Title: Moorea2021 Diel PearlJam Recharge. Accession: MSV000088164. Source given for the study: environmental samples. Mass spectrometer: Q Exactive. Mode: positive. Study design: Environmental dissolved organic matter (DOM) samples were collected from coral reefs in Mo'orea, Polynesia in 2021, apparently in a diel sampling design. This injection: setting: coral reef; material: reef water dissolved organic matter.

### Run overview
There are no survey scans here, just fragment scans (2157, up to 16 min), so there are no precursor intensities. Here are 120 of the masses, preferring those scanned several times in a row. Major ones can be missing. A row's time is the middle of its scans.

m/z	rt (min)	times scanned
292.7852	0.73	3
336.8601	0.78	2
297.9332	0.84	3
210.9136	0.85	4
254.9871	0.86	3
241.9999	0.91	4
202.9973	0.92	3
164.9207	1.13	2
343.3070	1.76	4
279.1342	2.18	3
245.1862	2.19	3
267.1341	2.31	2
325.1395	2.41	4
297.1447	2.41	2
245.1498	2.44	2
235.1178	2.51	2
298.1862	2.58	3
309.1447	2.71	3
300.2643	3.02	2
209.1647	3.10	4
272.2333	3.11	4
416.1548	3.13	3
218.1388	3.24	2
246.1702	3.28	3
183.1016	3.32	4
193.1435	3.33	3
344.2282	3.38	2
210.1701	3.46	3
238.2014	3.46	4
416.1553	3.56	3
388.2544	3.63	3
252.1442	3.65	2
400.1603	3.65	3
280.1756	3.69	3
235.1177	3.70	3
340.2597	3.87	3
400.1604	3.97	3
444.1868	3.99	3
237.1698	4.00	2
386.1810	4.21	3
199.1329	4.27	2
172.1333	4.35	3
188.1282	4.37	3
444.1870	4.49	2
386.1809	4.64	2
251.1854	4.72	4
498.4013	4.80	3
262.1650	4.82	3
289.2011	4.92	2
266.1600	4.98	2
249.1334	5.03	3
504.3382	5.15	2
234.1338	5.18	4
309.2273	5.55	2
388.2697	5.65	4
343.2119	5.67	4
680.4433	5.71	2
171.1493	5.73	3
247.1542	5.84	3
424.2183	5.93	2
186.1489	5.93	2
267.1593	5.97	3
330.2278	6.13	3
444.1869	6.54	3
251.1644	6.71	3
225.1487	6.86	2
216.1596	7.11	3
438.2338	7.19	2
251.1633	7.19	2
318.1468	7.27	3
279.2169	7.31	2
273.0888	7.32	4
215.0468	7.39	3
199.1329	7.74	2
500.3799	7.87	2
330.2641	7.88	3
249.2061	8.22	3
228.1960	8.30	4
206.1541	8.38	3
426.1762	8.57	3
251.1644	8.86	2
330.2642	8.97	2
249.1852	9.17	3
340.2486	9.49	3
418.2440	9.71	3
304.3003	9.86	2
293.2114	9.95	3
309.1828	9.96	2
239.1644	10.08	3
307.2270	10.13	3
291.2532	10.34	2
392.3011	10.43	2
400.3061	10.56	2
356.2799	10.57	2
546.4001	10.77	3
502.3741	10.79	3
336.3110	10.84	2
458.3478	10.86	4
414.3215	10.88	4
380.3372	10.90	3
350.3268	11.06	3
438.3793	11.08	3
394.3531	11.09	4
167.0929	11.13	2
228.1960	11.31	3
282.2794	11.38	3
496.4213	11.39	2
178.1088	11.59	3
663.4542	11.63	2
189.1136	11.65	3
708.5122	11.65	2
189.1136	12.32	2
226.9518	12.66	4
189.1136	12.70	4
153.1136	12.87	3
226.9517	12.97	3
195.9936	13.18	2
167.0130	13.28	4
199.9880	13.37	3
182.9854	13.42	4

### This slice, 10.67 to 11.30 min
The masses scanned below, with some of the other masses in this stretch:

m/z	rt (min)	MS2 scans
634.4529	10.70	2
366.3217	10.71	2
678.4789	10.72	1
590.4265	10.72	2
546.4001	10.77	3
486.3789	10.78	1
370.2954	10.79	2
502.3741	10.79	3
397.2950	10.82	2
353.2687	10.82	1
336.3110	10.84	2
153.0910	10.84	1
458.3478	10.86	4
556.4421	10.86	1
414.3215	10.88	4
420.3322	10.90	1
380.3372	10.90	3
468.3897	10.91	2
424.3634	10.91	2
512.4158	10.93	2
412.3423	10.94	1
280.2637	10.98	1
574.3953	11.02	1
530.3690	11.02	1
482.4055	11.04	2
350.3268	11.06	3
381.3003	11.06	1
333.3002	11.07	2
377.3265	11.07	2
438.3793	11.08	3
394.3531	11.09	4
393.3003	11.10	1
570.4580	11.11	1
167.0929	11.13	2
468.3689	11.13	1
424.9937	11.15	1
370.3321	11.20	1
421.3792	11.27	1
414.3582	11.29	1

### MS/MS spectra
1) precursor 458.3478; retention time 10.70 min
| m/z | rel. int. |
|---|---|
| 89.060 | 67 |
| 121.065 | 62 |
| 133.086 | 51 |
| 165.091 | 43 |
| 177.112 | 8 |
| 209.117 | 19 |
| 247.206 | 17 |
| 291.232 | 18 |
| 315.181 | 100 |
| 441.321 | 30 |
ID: Likely formula C25H44O6 ([M+NH4]+, ion C25H48NO6+).
Possible structures for C25H44O6 [M+NH4]+ (probability):
CCCCCCC(C)(C)c1ccc(OCCOCCOCCOCCOCCO)cc1: 0.28
CCCCCCCCCc1ccc(OCCOCCOCCOCCOCCO)cc1: 0.14
not listed: 0.58
Fragment ions:
m/z 121.065 C8H9O+
m/z 165.091 C10H13O2+
m/z 209.117 C12H17O3+
m/z 247.206 C17H27O+
m/z 315.181 C16H27O6+
m/z 441.321 C25H45O6+ loss of NH3

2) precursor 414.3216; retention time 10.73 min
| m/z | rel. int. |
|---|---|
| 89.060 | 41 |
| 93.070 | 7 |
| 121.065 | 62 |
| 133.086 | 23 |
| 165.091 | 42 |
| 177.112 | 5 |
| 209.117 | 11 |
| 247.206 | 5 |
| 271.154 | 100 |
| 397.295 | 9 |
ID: Likely formula C23H40O5 ([M+NH4]+, ion C23H44NO5+).
Fragment ions:
m/z 93.070 C7H9+
m/z 121.065 C8H9O+
m/z 165.091 C10H13O2+
m/z 209.117 C12H17O3+
m/z 271.154 C14H23O5+
m/z 397.295 C23H41O5+ loss of NH3

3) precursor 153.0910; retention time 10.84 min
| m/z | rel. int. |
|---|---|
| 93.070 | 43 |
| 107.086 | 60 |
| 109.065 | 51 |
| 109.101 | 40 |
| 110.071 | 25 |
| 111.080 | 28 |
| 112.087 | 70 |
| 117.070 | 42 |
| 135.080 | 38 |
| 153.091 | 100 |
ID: The ion is C9H13O2+.
Fragment ions:
m/z 93.070 C7H9+ loss of C2H4O2
m/z 107.086 C8H11+ loss of CH2O2
m/z 109.065 C7H9O+ loss of C2H4O
m/z 109.101 C8H13+ loss of CO2
m/z 111.080 C7H11O+ loss of C2H2O
m/z 117.070 C9H9+ loss of 2 H2O
m/z 135.080 C9H11O+ loss of H2O
m/z 153.091 precursor

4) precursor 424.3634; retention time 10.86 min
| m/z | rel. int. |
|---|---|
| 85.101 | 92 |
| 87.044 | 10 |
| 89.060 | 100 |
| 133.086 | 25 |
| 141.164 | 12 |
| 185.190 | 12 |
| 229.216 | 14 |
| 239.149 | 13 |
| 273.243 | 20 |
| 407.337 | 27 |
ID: Likely Laureth-5, CCCCCCCCCCCCOCCOCCOCCOCCOCCO or a close isomer (C22H46O6, [M+NH4]+). Likely class: Organooxygen compounds.
Fragment ions:
m/z 85.101 C6H13+
m/z 87.044 C4H7O2+
m/z 141.164 C10H21+
m/z 185.190 C12H25O+
m/z 229.216 C14H29O2+
m/z 239.149 C10H23O6+
m/z 407.337 C22H47O6+ loss of NH3

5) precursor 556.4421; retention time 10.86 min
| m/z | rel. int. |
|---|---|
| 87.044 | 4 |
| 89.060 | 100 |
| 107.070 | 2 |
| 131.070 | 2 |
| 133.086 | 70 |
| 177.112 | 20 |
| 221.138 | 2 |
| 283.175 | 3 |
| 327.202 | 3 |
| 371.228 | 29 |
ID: Likely Octaethylene glycol monododecyl ether, CCCCCCCCCCCCOCCOCCOCCOCCOCCOCCOCCOCCO or a close isomer (C28H58O9, [M+NH4]+). Likely class: Organooxygen compounds.
Fragment ions:
m/z 87.044 C4H7O2+
m/z 89.060 C4H9O2+
m/z 133.086 C6H13O3+
m/z 177.112 C8H17O4+
m/z 371.228 C16H35O9+

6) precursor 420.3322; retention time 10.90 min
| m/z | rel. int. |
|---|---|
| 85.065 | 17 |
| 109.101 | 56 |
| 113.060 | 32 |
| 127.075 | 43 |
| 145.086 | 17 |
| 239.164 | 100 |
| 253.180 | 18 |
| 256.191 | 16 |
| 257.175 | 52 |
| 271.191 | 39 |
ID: The ion is C22H46NO6+. A better scan would help confirm this. Some main peaks are unassigned, so the spectrum may be mixed.

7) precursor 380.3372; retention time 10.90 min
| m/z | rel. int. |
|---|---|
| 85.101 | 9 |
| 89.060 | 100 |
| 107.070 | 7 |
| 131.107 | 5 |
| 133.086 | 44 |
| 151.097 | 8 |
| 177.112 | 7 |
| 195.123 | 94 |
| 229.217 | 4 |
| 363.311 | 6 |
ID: Tentatively 3,6,9,12-Tetraoxatetracosan-1-ol, CCCCCCCCCCCCOCCOCCOCCOCCO or a related isomer (C20H42O5, [M+NH4]+). Likely class: Organooxygen compounds.
Fragment ions:
m/z 85.101 C6H13+
m/z 107.070 C4H11O3+
m/z 131.107 C7H15O2+
m/z 151.097 C6H15O4+
m/z 195.123 C8H19O5+
m/z 363.311 C20H43O5+ loss of NH3

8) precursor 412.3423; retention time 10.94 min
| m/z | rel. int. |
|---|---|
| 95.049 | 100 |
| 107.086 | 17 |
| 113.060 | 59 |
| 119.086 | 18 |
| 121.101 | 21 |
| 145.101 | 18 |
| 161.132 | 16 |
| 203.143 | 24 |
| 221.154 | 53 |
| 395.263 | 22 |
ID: Likely formula C24H42O4 ([M+NH4]+, ion C24H46NO4+).
Fragment ions:
m/z 95.049 C6H7O+
m/z 107.086 C8H11+
m/z 113.060 C6H9O2+
m/z 119.086 C9H11+
m/z 121.101 C9H13+
m/z 145.101 C11H13+
m/z 161.132 C12H17+
m/z 203.143 C14H19O+
m/z 221.154 C14H21O2+

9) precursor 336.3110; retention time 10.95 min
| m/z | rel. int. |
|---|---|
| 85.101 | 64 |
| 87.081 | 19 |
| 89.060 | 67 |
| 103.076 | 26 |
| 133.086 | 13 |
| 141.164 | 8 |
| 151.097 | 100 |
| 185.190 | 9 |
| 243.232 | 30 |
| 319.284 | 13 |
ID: Tentatively Triethylene Glycol Monododecyl Ether, CCCCCCCCCCCCOCCOCCOCCO or a related isomer (C18H38O4, [M+NH4]+). Likely class: Organooxygen compounds.
Fragment ions:
m/z 85.101 C6H13+
m/z 87.081 C5H11O+
m/z 103.076 C5H11O2+
m/z 141.164 C10H21+
m/z 151.097 C6H15O4+
m/z 243.232 C15H31O2+
m/z 319.284 C18H39O4+ loss of NH3

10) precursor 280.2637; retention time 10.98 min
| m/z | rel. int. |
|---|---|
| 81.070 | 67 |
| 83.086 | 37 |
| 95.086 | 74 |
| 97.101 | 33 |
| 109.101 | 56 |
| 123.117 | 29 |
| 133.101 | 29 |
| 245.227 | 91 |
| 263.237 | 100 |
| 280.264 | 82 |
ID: Likely the lipid FA 18:2 amide (C18H33NO, [M+H]+).
Fragment ions:
m/z 81.070 C6H9+
m/z 83.086 C6H11+
m/z 95.086 C7H11+
m/z 97.101 C7H13+
m/z 109.101 C8H13+
m/z 123.117 C9H15+
m/z 133.101 C10H13+
m/z 245.227 C18H29+ loss of H2O + NH3
m/z 263.237 C18H31O+ loss of NH3
m/z 280.264 precursor

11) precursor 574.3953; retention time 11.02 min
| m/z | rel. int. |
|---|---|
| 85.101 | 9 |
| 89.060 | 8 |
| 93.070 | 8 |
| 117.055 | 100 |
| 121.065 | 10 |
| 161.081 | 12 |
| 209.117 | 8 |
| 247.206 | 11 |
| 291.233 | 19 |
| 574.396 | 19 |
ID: Tentatively CCCCCCCCCc1ccc(OCCOCCOCCOCCOCCOCCOCC(=O)OC)cc1 or a related isomer (C30H52O9, [M+NH4]+).
Possible structures for C30H52O9 [M+NH4]+ (probability):
CCCCCCCCCc1ccc(OCCOCCOCCOCCOCCOCCOCC(=O)OC)cc1: 0.41
CCCCCCCCCc1ccc(OCCOCCOCCOCCOCCOCCOCCC(=O)O)cc1: 0.19
not listed: 0.40
Fragment ions:
m/z 85.101 C6H13+
m/z 89.060 C4H9O2+
m/z 93.070 C7H9+
m/z 117.055 C5H9O3+
m/z 121.065 C8H9O+
m/z 161.081 C7H13O4+
m/z 209.117 C12H17O3+
m/z 247.206 C17H27O+
m/z 291.233 C19H31O2+
m/z 574.396 precursor

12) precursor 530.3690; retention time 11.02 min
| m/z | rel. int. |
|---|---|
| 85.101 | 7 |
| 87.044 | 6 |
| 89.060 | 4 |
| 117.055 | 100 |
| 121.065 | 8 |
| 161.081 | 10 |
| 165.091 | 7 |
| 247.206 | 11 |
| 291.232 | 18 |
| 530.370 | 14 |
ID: Tentatively CCCCCCCCCc1ccc(OCCOCCOCCOCCOCCOCC(=O)OC)cc1 or a related isomer (C28H48O8, [M+NH4]+).
Possible structures for C28H48O8 [M+NH4]+ (probability):
CCCCCCCCCc1ccc(OCCOCCOCCOCCOCCOCC(=O)OC)cc1: 0.27
CCCCCCC(C)(C)c1ccc(OCCOCCOCCOCCOCCOCC(=O)OC)cc1 (in silico): 0.09
not listed: 0.64
Fragment ions:
m/z 85.101 C6H13+
m/z 87.044 C4H7O2+
m/z 117.055 C5H9O3+
m/z 121.065 C8H9O+
m/z 161.081 C7H13O4+
m/z 165.091 C10H13O2+
m/z 247.206 C17H27O+
m/z 291.232 C19H31O2+
m/z 530.370 precursor

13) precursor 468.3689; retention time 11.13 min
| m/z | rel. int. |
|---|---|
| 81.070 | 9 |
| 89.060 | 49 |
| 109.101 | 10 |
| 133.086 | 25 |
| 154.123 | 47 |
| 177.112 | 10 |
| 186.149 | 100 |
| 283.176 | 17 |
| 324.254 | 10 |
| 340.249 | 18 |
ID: Best ion formula, uncertain: C27H50NO5+.
Fragment ions:
m/z 81.070 C6H9+
m/z 109.101 C8H13+
m/z 154.123 C9H16NO+
m/z 186.149 C10H20NO2+
m/z 324.254 C19H34NO3+
m/z 340.249 C19H34NO4+

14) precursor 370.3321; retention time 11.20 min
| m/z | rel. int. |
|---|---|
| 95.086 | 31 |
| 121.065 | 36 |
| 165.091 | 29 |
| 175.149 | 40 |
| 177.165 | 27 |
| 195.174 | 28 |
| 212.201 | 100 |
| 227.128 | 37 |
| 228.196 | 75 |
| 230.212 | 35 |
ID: Best ion formula, uncertain: C22H44NO3+.
Fragment ions:
m/z 95.086 C7H11+
m/z 121.065 C8H9O+
m/z 165.091 C10H13O2+
m/z 175.149 C13H19+
m/z 177.165 C13H21+
m/z 195.174 C13H23O+
m/z 212.201 C13H26NO+
m/z 228.196 C13H26NO2+
m/z 230.212 C13H28NO2+

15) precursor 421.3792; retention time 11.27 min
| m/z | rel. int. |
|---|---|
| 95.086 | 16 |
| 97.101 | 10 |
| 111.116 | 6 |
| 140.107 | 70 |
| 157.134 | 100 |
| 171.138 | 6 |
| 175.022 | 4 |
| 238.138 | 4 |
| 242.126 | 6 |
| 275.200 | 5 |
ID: Best ion formula, uncertain: C26H49N2O2+.
Fragment ions:
m/z 95.086 C7H11+
m/z 97.101 C7H13+
m/z 111.116 C8H15+
m/z 140.107 C8H14NO+
m/z 157.134 C8H17N2O+
m/z 171.138 C10H19O2+

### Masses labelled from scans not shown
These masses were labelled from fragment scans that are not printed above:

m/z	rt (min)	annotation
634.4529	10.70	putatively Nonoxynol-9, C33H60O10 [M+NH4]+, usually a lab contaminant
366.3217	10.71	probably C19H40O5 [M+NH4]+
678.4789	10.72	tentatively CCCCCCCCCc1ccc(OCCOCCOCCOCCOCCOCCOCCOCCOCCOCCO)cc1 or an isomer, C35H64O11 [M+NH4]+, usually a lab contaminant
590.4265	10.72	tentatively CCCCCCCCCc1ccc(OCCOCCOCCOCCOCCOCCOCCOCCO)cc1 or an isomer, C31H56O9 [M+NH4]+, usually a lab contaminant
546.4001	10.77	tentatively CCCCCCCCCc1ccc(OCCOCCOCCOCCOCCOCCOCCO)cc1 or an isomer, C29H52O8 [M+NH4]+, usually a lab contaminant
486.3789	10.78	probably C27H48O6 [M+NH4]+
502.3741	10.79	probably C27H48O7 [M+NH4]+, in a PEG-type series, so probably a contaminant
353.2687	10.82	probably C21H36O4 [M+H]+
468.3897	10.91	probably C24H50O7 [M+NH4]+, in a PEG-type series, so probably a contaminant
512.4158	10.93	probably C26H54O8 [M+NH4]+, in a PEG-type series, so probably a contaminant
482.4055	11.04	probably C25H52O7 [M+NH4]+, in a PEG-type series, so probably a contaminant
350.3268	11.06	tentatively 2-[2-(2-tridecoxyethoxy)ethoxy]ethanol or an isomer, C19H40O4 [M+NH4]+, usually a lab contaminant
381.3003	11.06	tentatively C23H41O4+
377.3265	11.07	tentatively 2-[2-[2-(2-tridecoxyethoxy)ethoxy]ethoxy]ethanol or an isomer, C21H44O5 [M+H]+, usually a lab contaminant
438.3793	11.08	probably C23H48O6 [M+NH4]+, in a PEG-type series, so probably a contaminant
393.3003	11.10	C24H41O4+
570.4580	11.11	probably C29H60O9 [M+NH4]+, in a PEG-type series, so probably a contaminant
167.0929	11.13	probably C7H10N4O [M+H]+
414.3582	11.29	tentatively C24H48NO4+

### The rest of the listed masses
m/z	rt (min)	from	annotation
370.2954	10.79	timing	probably [M+NH4]+ of the molecule that gives 353.2687 (C21H36O4)
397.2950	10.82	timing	probably [M+H]+ of the molecule that gives 414.3215 (C23H40O5), in a PEG-type series, so probably a contaminant
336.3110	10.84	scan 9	tentatively Triethylene Glycol Monododecyl Ether or an isomer, C18H38O4 [M+NH4]+, usually a lab contaminant
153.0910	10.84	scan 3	C9H13O2+
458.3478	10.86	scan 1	probably C25H44O6 [M+NH4]+, in a PEG-type series, so probably a contaminant
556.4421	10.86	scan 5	likely Octaethylene glycol monododecyl ether or an isomer, C28H58O9 [M+NH4]+, usually a lab contaminant
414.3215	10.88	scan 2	probably C23H40O5 [M+NH4]+, in a PEG-type series, so probably a contaminant
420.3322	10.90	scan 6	probably C22H46NO6+ (the spectrum may be mixed)
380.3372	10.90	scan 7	tentatively 3,6,9,12-Tetraoxatetracosan-1-ol or an isomer, C20H42O5 [M+NH4]+, usually a lab contaminant
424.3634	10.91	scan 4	likely Laureth-5 or an isomer, C22H46O6 [M+NH4]+, usually a lab contaminant
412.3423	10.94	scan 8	probably C24H42O4 [M+NH4]+
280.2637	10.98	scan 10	likely FA 18:2 amide, C18H33NO [M+H]+
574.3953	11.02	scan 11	tentatively CCCCCCCCCc1ccc(OCCOCCOCCOCCOCCOCCOCC(=O)OC)cc1 or an isomer, C30H52O9 [M+NH4]+, usually a lab contaminant
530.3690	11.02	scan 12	tentatively CCCCCCCCCc1ccc(OCCOCCOCCOCCOCCOCC(=O)OC)cc1 or an isomer, C28H48O8 [M+NH4]+, usually a lab contaminant
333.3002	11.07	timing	probably [M+H]+ of the molecule that gives 350.3268 (tentatively 2-[2-(2-tridecoxyethoxy)ethoxy]ethanol or an isomer), usually a lab contaminant
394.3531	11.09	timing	probably [M+NH4]+ of the molecule that gives 377.3265 (C21H44O5), usually a lab contaminant
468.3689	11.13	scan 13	tentatively C27H50NO5+
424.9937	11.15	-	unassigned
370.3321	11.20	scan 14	tentatively C22H44NO3+
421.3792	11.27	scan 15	tentatively C26H49N2O2+

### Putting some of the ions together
- At 10.82 min, 2 masses probably come from one molecule, C21H36O4: 353.2687 [M+H]+ and 370.2954 [M+NH4]+.
- At 10.88 min, 2 masses probably come from one molecule, C23H40O5, in a PEG-type series, so probably a contaminant: 414.3215 [M+NH4]+ and 397.2950 [M+H]+.
- At 11.06 min, 2 masses probably come from one molecule, tentatively 2-[2-(2-tridecoxyethoxy)ethoxy]ethanol or an isomer (C19H40O4), usually a lab contaminant: 350.3268 [M+NH4]+ and 333.3002 [M+H]+.
- At 11.07 min, 2 masses probably come from one molecule, tentatively 2-[2-[2-(2-tridecoxyethoxy)ethoxy]ethoxy]ethanol or an isomer (C21H44O5), usually a lab contaminant: 377.3265 [M+H]+ and 394.3531 [M+NH4]+.